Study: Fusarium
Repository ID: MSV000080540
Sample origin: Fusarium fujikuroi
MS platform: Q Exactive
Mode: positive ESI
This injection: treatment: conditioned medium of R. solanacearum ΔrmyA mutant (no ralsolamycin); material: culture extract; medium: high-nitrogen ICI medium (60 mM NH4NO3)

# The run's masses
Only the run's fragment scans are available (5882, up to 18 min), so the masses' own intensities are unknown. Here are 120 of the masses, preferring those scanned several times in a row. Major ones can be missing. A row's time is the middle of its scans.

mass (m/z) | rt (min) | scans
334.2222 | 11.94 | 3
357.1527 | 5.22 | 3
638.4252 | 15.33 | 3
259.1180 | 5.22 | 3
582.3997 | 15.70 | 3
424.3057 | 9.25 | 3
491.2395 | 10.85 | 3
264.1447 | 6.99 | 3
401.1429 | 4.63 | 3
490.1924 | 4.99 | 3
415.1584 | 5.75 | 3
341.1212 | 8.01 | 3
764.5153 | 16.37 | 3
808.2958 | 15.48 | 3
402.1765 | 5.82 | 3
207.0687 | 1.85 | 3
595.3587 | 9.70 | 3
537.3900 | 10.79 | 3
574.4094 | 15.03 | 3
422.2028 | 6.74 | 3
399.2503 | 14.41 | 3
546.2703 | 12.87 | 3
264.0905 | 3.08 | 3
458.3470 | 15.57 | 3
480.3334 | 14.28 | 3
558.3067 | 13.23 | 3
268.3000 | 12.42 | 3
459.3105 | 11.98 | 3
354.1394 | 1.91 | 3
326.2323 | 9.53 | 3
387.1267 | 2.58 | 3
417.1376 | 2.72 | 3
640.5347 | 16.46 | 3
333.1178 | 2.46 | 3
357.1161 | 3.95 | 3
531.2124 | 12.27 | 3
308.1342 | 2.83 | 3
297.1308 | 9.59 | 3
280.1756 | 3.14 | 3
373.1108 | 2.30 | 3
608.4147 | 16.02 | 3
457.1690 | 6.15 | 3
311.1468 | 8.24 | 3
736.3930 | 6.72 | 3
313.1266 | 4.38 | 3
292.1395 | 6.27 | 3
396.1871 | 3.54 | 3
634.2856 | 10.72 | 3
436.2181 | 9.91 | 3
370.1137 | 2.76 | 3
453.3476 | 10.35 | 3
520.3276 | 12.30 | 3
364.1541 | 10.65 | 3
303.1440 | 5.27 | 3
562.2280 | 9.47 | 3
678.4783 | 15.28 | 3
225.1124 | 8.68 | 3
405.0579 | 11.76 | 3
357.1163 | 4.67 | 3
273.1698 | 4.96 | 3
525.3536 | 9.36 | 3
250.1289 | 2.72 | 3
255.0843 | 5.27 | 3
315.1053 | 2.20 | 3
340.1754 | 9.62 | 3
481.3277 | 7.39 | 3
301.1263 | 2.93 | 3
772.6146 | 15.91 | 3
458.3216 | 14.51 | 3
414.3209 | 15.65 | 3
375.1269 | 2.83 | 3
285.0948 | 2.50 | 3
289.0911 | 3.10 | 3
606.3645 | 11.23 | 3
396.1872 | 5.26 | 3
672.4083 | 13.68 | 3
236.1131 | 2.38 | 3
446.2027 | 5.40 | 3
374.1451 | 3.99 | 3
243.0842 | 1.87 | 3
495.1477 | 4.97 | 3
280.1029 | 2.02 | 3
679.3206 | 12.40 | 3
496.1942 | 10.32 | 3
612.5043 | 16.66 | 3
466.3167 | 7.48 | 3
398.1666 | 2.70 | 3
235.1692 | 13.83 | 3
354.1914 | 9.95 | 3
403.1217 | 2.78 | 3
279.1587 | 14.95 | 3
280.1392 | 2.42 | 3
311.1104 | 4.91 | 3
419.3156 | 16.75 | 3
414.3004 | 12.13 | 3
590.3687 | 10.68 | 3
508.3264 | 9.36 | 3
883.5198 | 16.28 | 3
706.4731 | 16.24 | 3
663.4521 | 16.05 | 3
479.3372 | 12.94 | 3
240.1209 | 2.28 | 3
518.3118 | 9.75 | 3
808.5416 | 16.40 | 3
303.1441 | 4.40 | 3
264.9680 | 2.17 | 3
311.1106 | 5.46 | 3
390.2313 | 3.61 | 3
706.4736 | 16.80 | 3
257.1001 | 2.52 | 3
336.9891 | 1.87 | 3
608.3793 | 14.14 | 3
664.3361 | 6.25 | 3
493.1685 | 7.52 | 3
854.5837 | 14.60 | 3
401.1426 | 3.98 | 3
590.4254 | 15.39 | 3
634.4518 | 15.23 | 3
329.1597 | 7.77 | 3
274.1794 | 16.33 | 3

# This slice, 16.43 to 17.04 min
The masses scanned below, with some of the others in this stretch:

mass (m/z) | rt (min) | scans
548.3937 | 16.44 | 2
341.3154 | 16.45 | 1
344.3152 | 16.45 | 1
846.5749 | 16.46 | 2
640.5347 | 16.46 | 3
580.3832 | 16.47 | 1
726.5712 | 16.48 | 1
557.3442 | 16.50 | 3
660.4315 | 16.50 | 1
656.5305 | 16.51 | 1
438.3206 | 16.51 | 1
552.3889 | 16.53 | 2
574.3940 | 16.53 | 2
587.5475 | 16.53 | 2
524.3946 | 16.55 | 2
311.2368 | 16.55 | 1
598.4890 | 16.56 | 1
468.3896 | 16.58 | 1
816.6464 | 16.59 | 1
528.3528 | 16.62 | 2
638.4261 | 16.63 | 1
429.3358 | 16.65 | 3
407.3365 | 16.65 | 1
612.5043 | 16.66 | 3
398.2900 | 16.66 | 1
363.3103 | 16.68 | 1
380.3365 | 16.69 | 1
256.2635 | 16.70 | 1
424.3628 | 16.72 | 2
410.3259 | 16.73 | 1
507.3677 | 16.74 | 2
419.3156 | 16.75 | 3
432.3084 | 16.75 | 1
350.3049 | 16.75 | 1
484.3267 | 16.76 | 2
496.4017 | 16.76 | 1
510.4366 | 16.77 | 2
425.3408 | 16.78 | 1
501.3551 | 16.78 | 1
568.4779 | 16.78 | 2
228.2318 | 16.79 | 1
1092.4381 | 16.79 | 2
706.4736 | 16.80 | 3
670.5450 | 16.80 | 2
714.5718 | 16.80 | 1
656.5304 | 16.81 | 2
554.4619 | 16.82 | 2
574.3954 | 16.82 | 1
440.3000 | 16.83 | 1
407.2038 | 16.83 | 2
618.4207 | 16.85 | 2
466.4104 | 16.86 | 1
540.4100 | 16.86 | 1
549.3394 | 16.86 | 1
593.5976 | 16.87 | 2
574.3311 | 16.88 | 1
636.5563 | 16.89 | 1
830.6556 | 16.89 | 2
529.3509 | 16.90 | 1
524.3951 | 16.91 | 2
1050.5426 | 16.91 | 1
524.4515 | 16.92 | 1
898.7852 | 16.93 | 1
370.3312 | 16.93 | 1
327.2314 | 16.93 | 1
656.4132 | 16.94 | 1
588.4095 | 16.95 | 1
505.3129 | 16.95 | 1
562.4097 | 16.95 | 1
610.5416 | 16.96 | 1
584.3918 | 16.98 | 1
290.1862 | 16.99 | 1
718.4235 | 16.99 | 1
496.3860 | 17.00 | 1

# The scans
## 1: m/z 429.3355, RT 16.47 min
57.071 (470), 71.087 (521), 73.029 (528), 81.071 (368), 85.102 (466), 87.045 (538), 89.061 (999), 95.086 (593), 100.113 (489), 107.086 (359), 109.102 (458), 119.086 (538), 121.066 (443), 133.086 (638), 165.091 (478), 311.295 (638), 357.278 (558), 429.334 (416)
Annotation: Best ion formula, uncertain: C28H45O3+.
Assigned peaks: m/z 429.334 precursor; m/z 357.278 C24H37O2+ loss of C4H8O; m/z 311.295 C20H39O2+ loss of C8H6O; m/z 165.091 C10H13O2+; m/z 121.066 C8H9O+; m/z 119.086 C9H11+; m/z 109.102 C8H13+; m/z 107.086 C8H11+; m/z 95.086 C7H11+; m/z 87.045 C4H7O2+; m/z 85.102 C6H13+; m/z 81.071 C6H9+; m/z 73.029 C3H5O2+; m/z 71.087 C5H11+; m/z 57.071 C4H9+

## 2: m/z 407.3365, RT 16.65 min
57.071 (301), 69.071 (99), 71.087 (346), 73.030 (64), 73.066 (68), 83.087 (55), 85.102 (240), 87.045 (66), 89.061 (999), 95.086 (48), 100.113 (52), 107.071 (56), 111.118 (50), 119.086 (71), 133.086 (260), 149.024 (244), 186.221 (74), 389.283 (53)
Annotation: [M+H]+ of C22H46O6. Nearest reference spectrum Laureth-5, CCCCCCCCCCCCOCCOCCOCCOCCOCCO; the fit is partial, so an isomer is as likely. Chain, branch and double-bond positions are not determined. Class: Organooxygen compounds.
Assigned peaks: m/z 111.118 C8H15+; m/z 87.045 C4H7O2+; m/z 85.102 C6H13+; m/z 83.087 C6H11+; m/z 73.066 C4H9O+; m/z 71.087 C5H11+; m/z 69.071 C5H9+; m/z 57.071 C4H9+

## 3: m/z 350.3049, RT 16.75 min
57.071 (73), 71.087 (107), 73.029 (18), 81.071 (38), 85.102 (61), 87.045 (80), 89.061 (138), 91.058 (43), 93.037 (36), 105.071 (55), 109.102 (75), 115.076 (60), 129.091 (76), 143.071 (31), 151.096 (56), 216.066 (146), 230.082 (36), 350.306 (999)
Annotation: Best ion formula, uncertain: C22H40NO2+. A better scan would help confirm this.
Assigned peaks: m/z 350.306 precursor; m/z 129.091 C7H13O2+; m/z 115.076 C6H11O2+; m/z 109.102 C8H13+; m/z 105.071 C8H9+; m/z 87.045 C4H7O2+; m/z 85.102 C6H13+; m/z 81.071 C6H9+; m/z 73.029 C3H5O2+; m/z 71.087 C5H11+; m/z 57.071 C4H9+

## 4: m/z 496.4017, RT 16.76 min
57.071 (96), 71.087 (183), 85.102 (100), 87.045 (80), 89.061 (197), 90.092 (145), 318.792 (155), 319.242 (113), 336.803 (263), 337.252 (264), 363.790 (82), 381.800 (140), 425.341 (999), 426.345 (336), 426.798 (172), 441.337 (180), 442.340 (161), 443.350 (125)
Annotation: [M+NH4]+ of C29H50O5; probably CCCCCOC(=O)CCC(C)C1CCC2C3C(O)CC4CC(O)CCC4(C)C3CC(O)C12C or a near isomer.

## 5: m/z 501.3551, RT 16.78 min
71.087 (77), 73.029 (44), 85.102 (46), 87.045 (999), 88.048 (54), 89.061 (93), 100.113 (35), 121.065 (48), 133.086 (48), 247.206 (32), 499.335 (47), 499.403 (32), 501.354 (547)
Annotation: Appears at about the same time as scan 4, and the two masses fit one molecule, C29H50O5, as [M+NH4]+ there and [M+Na]+ here. So this ion is probably C29H50NaO5+.
Assigned peaks: m/z 501.354 precursor; m/z 121.065 C8H9O+; m/z 87.045 C4H7O2+; m/z 85.102 C6H13+; m/z 73.029 C3H5O2+; m/z 71.087 C5H11+

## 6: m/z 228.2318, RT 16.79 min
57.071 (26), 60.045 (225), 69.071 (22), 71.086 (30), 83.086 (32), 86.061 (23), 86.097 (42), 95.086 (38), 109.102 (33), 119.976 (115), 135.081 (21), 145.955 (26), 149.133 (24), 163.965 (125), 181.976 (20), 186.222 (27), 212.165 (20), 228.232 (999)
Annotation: C14H30NO+; most likely C14H29NO as [M+H]+. No structure assigned.
Assigned peaks: m/z 228.232 precursor; m/z 186.222 C12H28N+ loss of C2H2O; m/z 109.102 C8H13+; m/z 95.086 C7H11+; m/z 86.097 C5H12N+ loss of C9H18O; m/z 86.061 C4H8NO+ loss of C10H22; m/z 83.086 C6H11+ loss of C8H19NO; m/z 71.086 C5H11+ loss of C9H19NO; m/z 69.071 C5H9+ loss of C9H21NO; m/z 60.045 C2H6NO+ loss of C12H24; m/z 57.071 C4H9+ loss of C10H21NO
Structure candidates for C14H29NO [M+H]+, most likely first: N-dodecylacetamide, CCCCCCCCCCCCNC(C)=O 35%; something else 65%

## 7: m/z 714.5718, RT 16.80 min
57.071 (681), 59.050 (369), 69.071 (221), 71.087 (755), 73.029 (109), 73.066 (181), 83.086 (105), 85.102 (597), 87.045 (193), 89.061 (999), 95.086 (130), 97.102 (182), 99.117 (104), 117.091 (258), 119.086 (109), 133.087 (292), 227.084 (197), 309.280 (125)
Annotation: C37H80NO11+; most likely C37H76O11 as [M+NH4]+. No structure assigned. Class: Organooxygen compounds.
Assigned peaks: m/z 309.280 C20H37O2+; m/z 119.086 C9H11+; m/z 117.091 C6H13O2+; m/z 99.117 C7H15+; m/z 97.102 C7H13+; m/z 95.086 C7H11+; m/z 87.045 C4H7O2+; m/z 85.102 C6H13+; m/z 83.086 C6H11+; m/z 73.066 C4H9O+; m/z 73.029 C3H5O2+; m/z 71.087 C5H11+; m/z 69.071 C5H9+; m/z 59.050 C3H7O+; m/z 57.071 C4H9+
Structure candidates for C37H76O11 [M+NH4]+, most likely first: CCCCCCCCCCCCCCCCCOCCOCCOCCOCCOCCOCCOCCOCCOCCOCCO 10%; something else 90%

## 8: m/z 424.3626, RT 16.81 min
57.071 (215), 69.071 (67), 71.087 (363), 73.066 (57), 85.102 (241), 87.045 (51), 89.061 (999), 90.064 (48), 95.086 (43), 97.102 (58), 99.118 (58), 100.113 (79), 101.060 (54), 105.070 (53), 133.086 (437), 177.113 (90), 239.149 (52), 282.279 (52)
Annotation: Comes out with scan 2, and together they fit one molecule, C22H46O6, as [M+H]+ there and [M+NH4]+ here. [M+NH4]+ of C22H46O6; a weak lead is Laureth-5, CCCCCCCCCCCCOCCOCCOCCOCCOCCO or something close to it. Class: Organooxygen compounds.
Assigned peaks: m/z 239.149 C10H23O6+ loss of C12H27N; m/z 105.070 C8H9+; m/z 101.060 C5H9O2+; m/z 99.118 C7H15+; m/z 97.102 C7H13+; m/z 95.086 C7H11+; m/z 87.045 C4H7O2+; m/z 85.102 C6H13+; m/z 73.066 C4H9O+; m/z 71.087 C5H11+; m/z 69.071 C5H9+; m/z 57.071 C4H9+

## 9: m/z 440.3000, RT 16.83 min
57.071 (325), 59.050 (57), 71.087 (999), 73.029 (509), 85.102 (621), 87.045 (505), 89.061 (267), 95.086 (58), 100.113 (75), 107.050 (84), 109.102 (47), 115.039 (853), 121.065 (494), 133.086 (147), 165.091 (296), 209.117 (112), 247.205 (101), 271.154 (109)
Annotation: C24H42NO6+; most likely C24H38O6 as [M+NH4]+. No structure assigned.
Assigned peaks: m/z 271.154 C14H23O5+ loss of C10H19NO; m/z 247.205 C17H27O+ loss of C7H15NO5; m/z 209.117 C12H17O3+; m/z 165.091 C10H13O2+; m/z 121.065 C8H9O+; m/z 115.039 C5H7O3+; m/z 109.102 C8H13+; m/z 107.050 C7H7O+; m/z 95.086 C7H11+; m/z 87.045 C4H7O2+; m/z 85.102 C6H13+; m/z 73.029 C3H5O2+; m/z 71.087 C5H11+; m/z 59.050 C3H7O+; m/z 57.071 C4H9+

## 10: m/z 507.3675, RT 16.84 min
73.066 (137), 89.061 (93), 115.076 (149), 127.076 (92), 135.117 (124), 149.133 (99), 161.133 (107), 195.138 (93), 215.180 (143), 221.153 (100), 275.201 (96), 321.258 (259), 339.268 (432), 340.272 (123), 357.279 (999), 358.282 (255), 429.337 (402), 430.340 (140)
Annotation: C30H51O6+; most likely C30H50O6 as [M+H]+. No structure assigned. Class: Steroids and steroid derivatives.
Assigned peaks: m/z 429.337 C28H45O3+ loss of C2H6O3; m/z 357.279 C24H37O2+ loss of C6H14O4; m/z 275.201 C18H27O2+; m/z 221.153 C14H21O2+; m/z 215.180 C16H23+; m/z 195.138 C12H19O2+; m/z 161.133 C12H17+; m/z 149.133 C11H17+; m/z 135.117 C10H15+; m/z 127.076 C7H11O2+; m/z 115.076 C6H11O2+; m/z 73.066 C4H9O+

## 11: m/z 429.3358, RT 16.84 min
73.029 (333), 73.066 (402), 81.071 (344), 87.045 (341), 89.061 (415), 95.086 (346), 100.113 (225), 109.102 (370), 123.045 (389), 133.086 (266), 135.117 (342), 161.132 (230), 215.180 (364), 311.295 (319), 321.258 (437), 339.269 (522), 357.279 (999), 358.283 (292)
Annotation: Ion formula C28H45O3+; adduct and structure open. Class: Steroids and steroid derivatives.
Assigned peaks: m/z 357.279 C24H37O2+ loss of C4H8O; m/z 339.269 C24H35O+ loss of C4H10O2; m/z 311.295 C20H39O2+ loss of C8H6O; m/z 215.180 C16H23+; m/z 161.132 C12H17+; m/z 135.117 C10H15+; m/z 123.045 C7H7O2+; m/z 109.102 C8H13+; m/z 95.086 C7H11+; m/z 87.045 C4H7O2+; m/z 81.071 C6H9+; m/z 73.066 C4H9O+; m/z 73.029 C3H5O2+

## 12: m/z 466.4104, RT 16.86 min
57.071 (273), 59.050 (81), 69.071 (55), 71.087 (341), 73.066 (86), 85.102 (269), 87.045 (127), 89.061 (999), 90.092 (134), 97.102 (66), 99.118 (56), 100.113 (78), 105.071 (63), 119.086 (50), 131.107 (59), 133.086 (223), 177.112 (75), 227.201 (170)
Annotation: [M+NH4]+ of C25H52O6; a weak lead is CCCCCCCCCCCCCCCOCCOCCOCCOCCOCCO or something close to it. Class: Organooxygen compounds.
Assigned peaks: m/z 227.201 C14H27O2+; m/z 131.107 C7H15O2+; m/z 119.086 C9H11+; m/z 105.071 C8H9+; m/z 99.118 C7H15+; m/z 97.102 C7H13+; m/z 87.045 C4H7O2+; m/z 85.102 C6H13+; m/z 73.066 C4H9O+; m/z 71.087 C5H11+; m/z 69.071 C5H9+; m/z 59.050 C3H7O+; m/z 57.071 C4H9+
Structure candidates for C25H52O6 [M+NH4]+, most likely first: CCCCCCCCCCCCCCCOCCOCCOCCOCCOCCO 10%; CCCCCCCCCCCCOCCOCCOCCOCCOCCOC(C)C 9%; CCCCCCCCCCCCOCC(C)OCC(C)OCC(C)OCCOCCO 7%; something else 74%

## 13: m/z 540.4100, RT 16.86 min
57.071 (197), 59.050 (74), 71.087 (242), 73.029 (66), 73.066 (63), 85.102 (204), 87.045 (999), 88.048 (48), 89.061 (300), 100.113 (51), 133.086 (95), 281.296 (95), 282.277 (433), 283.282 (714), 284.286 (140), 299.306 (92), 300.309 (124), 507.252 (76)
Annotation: C27H58NO9+; most likely C27H54O9 as [M+NH4]+. No structure assigned.
Assigned peaks: m/z 133.086 C6H13O3+; m/z 89.061 C4H9O2+; m/z 87.045 C4H7O2+; m/z 85.102 C6H13+; m/z 73.066 C4H9O+; m/z 73.029 C3H5O2+; m/z 71.087 C5H11+; m/z 59.050 C3H7O+; m/z 57.071 C4H9+

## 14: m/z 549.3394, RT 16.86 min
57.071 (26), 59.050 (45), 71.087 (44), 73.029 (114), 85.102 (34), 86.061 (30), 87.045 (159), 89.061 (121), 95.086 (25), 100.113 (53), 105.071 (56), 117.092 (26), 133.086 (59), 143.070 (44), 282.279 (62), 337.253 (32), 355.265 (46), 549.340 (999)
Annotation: Small ions: 105.071 C8H9+, 100.113 C6H14N+, 95.086 C7H11+, 89.061 C4H9O2+, 87.045 C4H7O2+, 86.061 C4H8NO+, 85.102 C6H13+, 73.029 C3H5O2+, 71.087 C5H11+, 59.050 C3H7O+, 57.071 C4H9+. Possible markers: 89.061 (polyethylene glycol unit). No confident formula. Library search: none.

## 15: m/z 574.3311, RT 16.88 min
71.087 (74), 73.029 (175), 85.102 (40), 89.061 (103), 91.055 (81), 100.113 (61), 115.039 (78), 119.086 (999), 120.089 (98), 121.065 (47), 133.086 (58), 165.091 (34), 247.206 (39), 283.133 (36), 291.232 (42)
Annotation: Small ions: 119.086 C9H11+, 115.039 C5H7O3+, 100.113 C6H14N+, 91.055 C7H7+, 89.061 C4H9O2+, 73.029 C3H5O2+, 71.087 C5H11+. No confident formula. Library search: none.

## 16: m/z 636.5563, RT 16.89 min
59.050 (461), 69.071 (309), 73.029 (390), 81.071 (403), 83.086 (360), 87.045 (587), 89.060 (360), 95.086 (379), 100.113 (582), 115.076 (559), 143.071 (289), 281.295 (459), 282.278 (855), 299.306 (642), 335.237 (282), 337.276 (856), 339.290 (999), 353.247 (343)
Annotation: Best ion formula, uncertain: C39H74NO5+.
Assigned peaks: m/z 339.290 C21H39O3+; m/z 337.276 C21H37O3+; m/z 335.237 C24H31O+; m/z 282.278 C18H36NO+; m/z 115.076 C6H11O2+; m/z 95.086 C7H11+; m/z 87.045 C4H7O2+; m/z 83.086 C6H11+; m/z 81.071 C6H9+; m/z 73.029 C3H5O2+; m/z 69.071 C5H9+; m/z 59.050 C3H7O+

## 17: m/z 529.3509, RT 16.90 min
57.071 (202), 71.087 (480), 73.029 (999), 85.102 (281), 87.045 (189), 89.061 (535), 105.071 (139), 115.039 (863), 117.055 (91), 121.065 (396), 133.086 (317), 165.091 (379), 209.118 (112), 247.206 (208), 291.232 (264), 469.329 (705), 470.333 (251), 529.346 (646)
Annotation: Small ions: 117.055 C5H9O3+, 115.039 C5H7O3+, 105.071 C8H9+, 89.061 C4H9O2+, 87.045 C4H7O2+, 85.102 C6H13+, 73.029 C3H5O2+, 71.087 C5H11+, 57.071 C4H9+. Possible markers: 89.061 (polyethylene glycol unit). Formula candidates: C30H50NaO6+ 0.10. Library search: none.

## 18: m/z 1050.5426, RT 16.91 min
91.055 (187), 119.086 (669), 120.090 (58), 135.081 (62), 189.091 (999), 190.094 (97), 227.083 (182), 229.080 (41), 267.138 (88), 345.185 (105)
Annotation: Small ions: 119.086 C9H11+, 91.055 C7H7+. Possible markers: 91.055 (benzyl or tropylium). No confident formula. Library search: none.

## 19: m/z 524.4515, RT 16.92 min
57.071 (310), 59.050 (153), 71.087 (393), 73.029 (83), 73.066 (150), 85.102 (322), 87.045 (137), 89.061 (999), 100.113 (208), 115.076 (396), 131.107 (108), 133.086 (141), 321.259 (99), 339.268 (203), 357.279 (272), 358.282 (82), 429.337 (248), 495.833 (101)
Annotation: Ion formula C28H62NO7+; adduct and structure open. Class: Organooxygen compounds.
Assigned peaks: m/z 131.107 C7H15O2+; m/z 115.076 C6H11O2+; m/z 87.045 C4H7O2+; m/z 85.102 C6H13+; m/z 73.066 C4H9O+; m/z 73.029 C3H5O2+; m/z 71.087 C5H11+; m/z 59.050 C3H7O+; m/z 57.071 C4H9+

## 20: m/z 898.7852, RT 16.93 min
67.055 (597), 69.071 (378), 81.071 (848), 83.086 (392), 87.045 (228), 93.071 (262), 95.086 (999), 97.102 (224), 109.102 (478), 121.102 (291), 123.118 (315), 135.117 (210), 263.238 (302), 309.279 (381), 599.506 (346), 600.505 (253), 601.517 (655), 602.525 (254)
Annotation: Ion formula C57H104NO6+; adduct and structure open. Class: Glycerolipids.
Assigned peaks: m/z 600.505 C38H66NO4+; m/z 599.506 C39H67O4+; m/z 309.279 C20H37O2+; m/z 263.238 C18H31O+; m/z 135.117 C10H15+; m/z 123.118 C9H15+; m/z 121.102 C9H13+; m/z 109.102 C8H13+; m/z 97.102 C7H13+; m/z 95.086 C7H11+; m/z 93.071 C7H9+; m/z 87.045 C4H7O2+; m/z 83.086 C6H11+; m/z 81.071 C6H9+; m/z 69.071 C5H9+; m/z 67.055 C5H7+

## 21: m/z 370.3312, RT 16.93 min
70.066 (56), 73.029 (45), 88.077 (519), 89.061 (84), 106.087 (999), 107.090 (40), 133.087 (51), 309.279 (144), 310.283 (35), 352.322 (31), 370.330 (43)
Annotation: [M+H]+ of C22H43NO3. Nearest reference: FA 18:1 amide of diethanolamine; the fit is partial. (N-acyl amide).
Assigned peaks: m/z 370.330 precursor; m/z 352.322 C22H42NO2+ loss of H2O; m/z 309.279 C20H37O2+ loss of C2H7NO; m/z 106.087 C4H12NO2+; m/z 88.077 C4H10NO+; m/z 73.029 C3H5O2+; m/z 70.066 C4H8N+

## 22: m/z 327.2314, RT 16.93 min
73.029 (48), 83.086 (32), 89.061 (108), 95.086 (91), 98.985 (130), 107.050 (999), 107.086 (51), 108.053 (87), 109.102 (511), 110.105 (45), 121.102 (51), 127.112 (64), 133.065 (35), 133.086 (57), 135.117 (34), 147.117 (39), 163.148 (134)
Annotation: C22H31O2+; most likely C22H30O2 as [M+H]+. No structure assigned.
Assigned peaks: m/z 163.148 C12H19+ loss of C10H12O2; m/z 127.112 C8H15O+; m/z 121.102 C9H13+; m/z 109.102 C8H13+; m/z 107.086 C8H11+; m/z 107.050 C7H7O+; m/z 95.086 C7H11+; m/z 73.029 C3H5O2+

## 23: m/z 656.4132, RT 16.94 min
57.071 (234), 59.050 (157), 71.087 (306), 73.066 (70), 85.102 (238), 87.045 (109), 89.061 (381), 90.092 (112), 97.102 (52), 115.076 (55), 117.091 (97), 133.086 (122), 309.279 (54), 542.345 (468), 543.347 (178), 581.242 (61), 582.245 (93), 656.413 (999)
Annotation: Small ions: 97.102 C7H13+, 90.092 C4H12NO+, 89.061 C4H9O2+, 87.045 C4H7O2+, 85.102 C6H13+, 73.066 C4H9O+, 71.087 C5H11+, 59.050 C3H7O+, 57.071 C4H9+. Possible markers: 89.061 (polyethylene glycol unit). Formula candidates: C31H63NO11P+ 0.17. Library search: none.

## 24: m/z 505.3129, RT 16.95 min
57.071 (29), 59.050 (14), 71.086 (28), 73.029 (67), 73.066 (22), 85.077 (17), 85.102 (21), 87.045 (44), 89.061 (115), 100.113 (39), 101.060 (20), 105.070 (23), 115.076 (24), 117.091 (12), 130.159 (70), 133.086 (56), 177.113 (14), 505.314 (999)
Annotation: Best ion formula, uncertain: C27H46NaO7+. This ion alone may not settle the call.
Assigned peaks: m/z 505.314 precursor; m/z 117.091 C6H13O2+; m/z 115.076 C6H11O2+; m/z 105.070 C8H9+; m/z 101.060 C5H9O2+; m/z 87.045 C4H7O2+; m/z 85.102 C6H13+; m/z 73.066 C4H9O+; m/z 73.029 C3H5O2+; m/z 71.086 C5H11+; m/z 59.050 C3H7O+; m/z 57.071 C4H9+

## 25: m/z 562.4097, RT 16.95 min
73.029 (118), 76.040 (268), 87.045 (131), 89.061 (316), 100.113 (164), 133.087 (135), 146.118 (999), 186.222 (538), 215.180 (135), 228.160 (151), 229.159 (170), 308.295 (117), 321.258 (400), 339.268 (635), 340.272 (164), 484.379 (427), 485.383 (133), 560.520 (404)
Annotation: Best ion formula, uncertain: C33H56NO6+.
Assigned peaks: m/z 484.379 C31H50NO3+ loss of C2H6O3; m/z 339.268 C24H35O+; m/z 308.295 C20H38NO+; m/z 229.159 C16H21O+; m/z 228.160 C12H22NO3+; m/z 215.180 C16H23+; m/z 186.222 C12H28N+; m/z 146.118 C7H16NO2+; m/z 100.113 C6H14N+; m/z 87.045 C4H7O2+; m/z 76.040 C2H6NO2+; m/z 73.029 C3H5O2+

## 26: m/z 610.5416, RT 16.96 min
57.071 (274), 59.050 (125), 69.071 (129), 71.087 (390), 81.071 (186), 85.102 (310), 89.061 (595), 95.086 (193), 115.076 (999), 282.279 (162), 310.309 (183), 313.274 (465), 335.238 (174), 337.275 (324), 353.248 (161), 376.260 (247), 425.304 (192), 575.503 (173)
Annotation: Fragments are those of a diacylglycerol. Mass fits DG 16:0_18:2, C37H68O5, as [M+NH4]+.
Assigned peaks: m/z 575.503 C37H67O4+ loss of H2O + NH3; m/z 337.275 C21H37O3+; m/z 313.274 C19H37O3+; m/z 282.279 C18H36NO+; m/z 115.076 C6H11O2+; m/z 95.086 C7H11+; m/z 85.102 C6H13+; m/z 81.071 C6H9+; m/z 71.087 C5H11+; m/z 69.071 C5H9+; m/z 59.050 C3H7O+; m/z 57.071 C4H9+

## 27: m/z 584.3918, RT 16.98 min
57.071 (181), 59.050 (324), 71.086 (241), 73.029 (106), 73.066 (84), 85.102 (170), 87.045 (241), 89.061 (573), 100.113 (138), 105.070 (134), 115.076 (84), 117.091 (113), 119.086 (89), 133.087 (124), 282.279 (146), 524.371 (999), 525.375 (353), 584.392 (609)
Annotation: Best ion formula, uncertain: C33H55NNaO6+. This ion alone may not settle the call.
Assigned peaks: m/z 584.392 precursor; m/z 524.371 C31H51NNaO4+ loss of C2H4O2; m/z 282.279 C18H36NO+; m/z 119.086 C9H11+; m/z 117.091 C6H13O2+; m/z 115.076 C6H11O2+; m/z 105.070 C8H9+; m/z 100.113 C6H14N+; m/z 87.045 C4H7O2+; m/z 85.102 C6H13+; m/z 73.066 C4H9O+; m/z 73.029 C3H5O2+; m/z 71.086 C5H11+; m/z 59.050 C3H7O+; m/z 57.071 C4H9+

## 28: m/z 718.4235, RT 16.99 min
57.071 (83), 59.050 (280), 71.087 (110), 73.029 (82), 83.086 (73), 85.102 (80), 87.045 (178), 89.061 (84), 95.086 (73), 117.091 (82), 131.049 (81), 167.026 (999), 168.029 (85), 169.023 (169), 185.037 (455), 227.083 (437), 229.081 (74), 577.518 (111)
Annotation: Small ions: 95.086 C7H11+, 89.061 C4H9O2+, 87.045 C4H7O2+, 85.102 C6H13+, 83.086 C6H11+, 73.029 C3H5O2+, 71.087 C5H11+, 59.050 C3H7O+, 57.071 C4H9+. No confident formula. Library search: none.

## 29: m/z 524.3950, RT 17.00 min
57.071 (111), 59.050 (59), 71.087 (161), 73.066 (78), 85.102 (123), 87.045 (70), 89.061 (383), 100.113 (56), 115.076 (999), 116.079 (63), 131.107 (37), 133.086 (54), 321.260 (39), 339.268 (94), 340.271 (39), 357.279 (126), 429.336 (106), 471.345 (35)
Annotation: C30H54NO6+; most likely C30H50O6 as [M+NH4]+. No structure assigned. Class: Steroids and steroid derivatives.
Assigned peaks: m/z 429.336 C28H45O3+; m/z 115.076 C6H11O2+; m/z 87.045 C4H7O2+; m/z 85.102 C6H13+; m/z 73.066 C4H9O+; m/z 71.087 C5H11+; m/z 59.050 C3H7O+; m/z 57.071 C4H9+

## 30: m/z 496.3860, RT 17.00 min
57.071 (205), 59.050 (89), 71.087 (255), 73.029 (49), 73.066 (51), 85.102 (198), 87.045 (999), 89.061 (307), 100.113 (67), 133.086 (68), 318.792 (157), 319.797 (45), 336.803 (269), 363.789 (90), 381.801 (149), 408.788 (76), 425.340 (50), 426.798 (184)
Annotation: Small ions: 100.113 C6H14N+, 89.061 C4H9O2+, 87.045 C4H7O2+, 85.102 C6H13+, 73.066 C4H9O+, 71.087 C5H11+, 59.050 C3H7O+, 57.071 C4H9+. Possible markers: 89.061 (polyethylene glycol unit). Formula candidates: C25H54NO8+ 0.10. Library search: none.

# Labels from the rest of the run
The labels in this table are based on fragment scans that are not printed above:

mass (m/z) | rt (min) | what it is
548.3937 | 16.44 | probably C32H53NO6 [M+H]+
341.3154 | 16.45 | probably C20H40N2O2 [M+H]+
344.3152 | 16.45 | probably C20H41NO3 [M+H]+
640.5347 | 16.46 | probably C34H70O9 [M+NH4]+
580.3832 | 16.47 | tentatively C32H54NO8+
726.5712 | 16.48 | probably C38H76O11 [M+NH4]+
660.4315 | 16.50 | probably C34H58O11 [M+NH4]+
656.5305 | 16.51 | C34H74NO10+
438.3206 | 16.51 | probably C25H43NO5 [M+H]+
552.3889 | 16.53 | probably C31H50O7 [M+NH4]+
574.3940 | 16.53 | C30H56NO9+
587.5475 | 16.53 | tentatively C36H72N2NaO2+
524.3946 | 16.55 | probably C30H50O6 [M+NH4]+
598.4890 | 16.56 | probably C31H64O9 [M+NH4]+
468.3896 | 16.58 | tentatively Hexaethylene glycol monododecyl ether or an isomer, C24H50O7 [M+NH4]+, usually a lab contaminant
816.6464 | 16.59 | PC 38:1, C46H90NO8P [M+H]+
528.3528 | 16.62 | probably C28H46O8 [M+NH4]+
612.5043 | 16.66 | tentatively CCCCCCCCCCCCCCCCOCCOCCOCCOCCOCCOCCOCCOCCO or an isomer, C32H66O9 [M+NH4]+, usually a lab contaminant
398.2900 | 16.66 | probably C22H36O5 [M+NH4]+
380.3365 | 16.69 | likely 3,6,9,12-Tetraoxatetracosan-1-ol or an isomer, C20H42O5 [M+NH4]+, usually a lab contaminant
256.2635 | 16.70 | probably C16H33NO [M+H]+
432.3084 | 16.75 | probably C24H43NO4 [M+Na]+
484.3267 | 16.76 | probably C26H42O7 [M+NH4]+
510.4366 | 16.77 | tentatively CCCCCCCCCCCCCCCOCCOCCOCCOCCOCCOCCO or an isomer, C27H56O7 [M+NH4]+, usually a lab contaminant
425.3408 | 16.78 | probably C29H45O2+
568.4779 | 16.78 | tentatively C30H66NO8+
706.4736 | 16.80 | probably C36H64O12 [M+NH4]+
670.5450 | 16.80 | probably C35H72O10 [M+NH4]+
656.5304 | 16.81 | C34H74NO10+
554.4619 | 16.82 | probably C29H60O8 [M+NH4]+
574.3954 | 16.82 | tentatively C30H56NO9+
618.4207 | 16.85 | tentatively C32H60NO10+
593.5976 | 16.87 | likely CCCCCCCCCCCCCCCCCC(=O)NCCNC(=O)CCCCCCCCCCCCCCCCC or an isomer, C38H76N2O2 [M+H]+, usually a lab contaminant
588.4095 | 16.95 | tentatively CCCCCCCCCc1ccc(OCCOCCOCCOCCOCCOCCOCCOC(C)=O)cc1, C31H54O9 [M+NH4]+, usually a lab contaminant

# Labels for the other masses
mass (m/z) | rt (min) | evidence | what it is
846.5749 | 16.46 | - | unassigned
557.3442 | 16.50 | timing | probably [M+Na]+ of the molecule that gives 552.3889 (C31H50O7)
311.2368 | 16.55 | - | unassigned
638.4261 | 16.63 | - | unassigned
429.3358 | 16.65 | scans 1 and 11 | tentatively C28H45O3+
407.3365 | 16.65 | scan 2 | tentatively Laureth-5 or an isomer, C22H46O6 [M+H]+, usually a lab contaminant
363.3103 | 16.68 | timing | probably [M+H]+ of the molecule that gives 380.3365 (likely 3,6,9,12-Tetraoxatetracosan-1-ol or an isomer), usually a lab contaminant
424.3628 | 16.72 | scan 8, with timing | probably [M+NH4]+ of the molecule that gives 407.3365 (tentatively Laureth-5 or an isomer), usually a lab contaminant
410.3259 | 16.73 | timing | probably [M+H]+ of the molecule that gives 432.3084 (C24H43NO4)
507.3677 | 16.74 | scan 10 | probably C30H50O6 [M+H]+
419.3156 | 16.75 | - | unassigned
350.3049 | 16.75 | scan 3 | tentatively C22H40NO2+
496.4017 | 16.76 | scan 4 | likely CCCCCOC(=O)CCC(C)C1CCC2C3C(O)CC4CC(O)CCC4(C)C3CC(O)C12C or an isomer, C29H50O5 [M+NH4]+
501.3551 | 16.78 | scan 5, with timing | probably [M+Na]+ of the molecule that gives 496.4017 (C29H50O5)
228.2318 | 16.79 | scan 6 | probably C14H29NO [M+H]+
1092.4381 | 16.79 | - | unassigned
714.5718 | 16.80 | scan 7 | probably C37H76O11 [M+NH4]+
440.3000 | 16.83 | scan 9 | probably C24H38O6 [M+NH4]+
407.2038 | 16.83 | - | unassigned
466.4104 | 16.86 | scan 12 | tentatively CCCCCCCCCCCCCCCOCCOCCOCCOCCOCCO or an isomer, C25H52O6 [M+NH4]+, usually a lab contaminant
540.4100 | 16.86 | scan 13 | probably C27H54O9 [M+NH4]+
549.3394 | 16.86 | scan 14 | unassigned
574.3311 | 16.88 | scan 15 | unassigned
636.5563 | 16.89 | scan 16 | tentatively C39H74NO5+
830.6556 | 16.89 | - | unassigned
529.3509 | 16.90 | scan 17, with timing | probably [M+Na]+ of the molecule that gives 524.3951 (C30H50O6)
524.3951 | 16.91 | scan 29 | probably C30H50O6 [M+NH4]+
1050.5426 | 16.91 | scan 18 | unassigned
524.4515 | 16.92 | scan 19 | C28H62NO7+
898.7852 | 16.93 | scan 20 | C57H104NO6+
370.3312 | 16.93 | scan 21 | tentatively FA 18:1 amide of diethanolamine or an isomer, C22H43NO3 [M+H]+, usually a lab contaminant
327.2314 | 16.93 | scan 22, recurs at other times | probably C22H30O2 [M+H]+ (perhaps background, or a peak's tail)
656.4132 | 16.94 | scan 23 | unassigned
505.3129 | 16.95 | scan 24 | tentatively C27H46NaO7+
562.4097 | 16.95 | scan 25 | tentatively C33H56NO6+
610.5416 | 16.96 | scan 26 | DG 16:0_18:2, C37H68O5 [M+NH4]+
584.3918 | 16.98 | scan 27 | tentatively C33H55NNaO6+
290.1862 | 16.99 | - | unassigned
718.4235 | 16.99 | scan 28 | unassigned
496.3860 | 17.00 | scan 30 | unassigned

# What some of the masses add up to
- At 16.53 min, 2 masses probably come from one molecule, C31H50O7: 552.3889 [M+NH4]+ and 557.3442 [M+Na]+.
- At 16.65 min, 2 masses probably come from one molecule, tentatively Laureth-5 or an isomer (C22H46O6), usually a lab contaminant: 407.3365 [M+H]+ and 424.3628 [M+NH4]+.
- At 16.69 min, 2 masses probably come from one molecule, likely 3,6,9,12-Tetraoxatetracosan-1-ol or an isomer (C20H42O5), usually a lab contaminant: 380.3365 [M+NH4]+ and 363.3103 [M+H]+.
- At 16.75 min, 2 masses probably come from one molecule, C24H43NO4: 432.3084 [M+Na]+ and 410.3259 [M+H]+.
- At 16.76 min, 2 masses probably come from one molecule, likely CCCCCOC(=O)CCC(C)C1CCC2C3C(O)CC4CC(O)CCC4(C)C3CC(O)C12C or an isomer (C29H50O5): 496.4017 [M+NH4]+ and 501.3551 [M+Na]+.
- At 16.91 min, 2 masses probably come from one molecule, C30H50O6: 524.3951 [M+NH4]+ and 529.3509 [M+Na]+.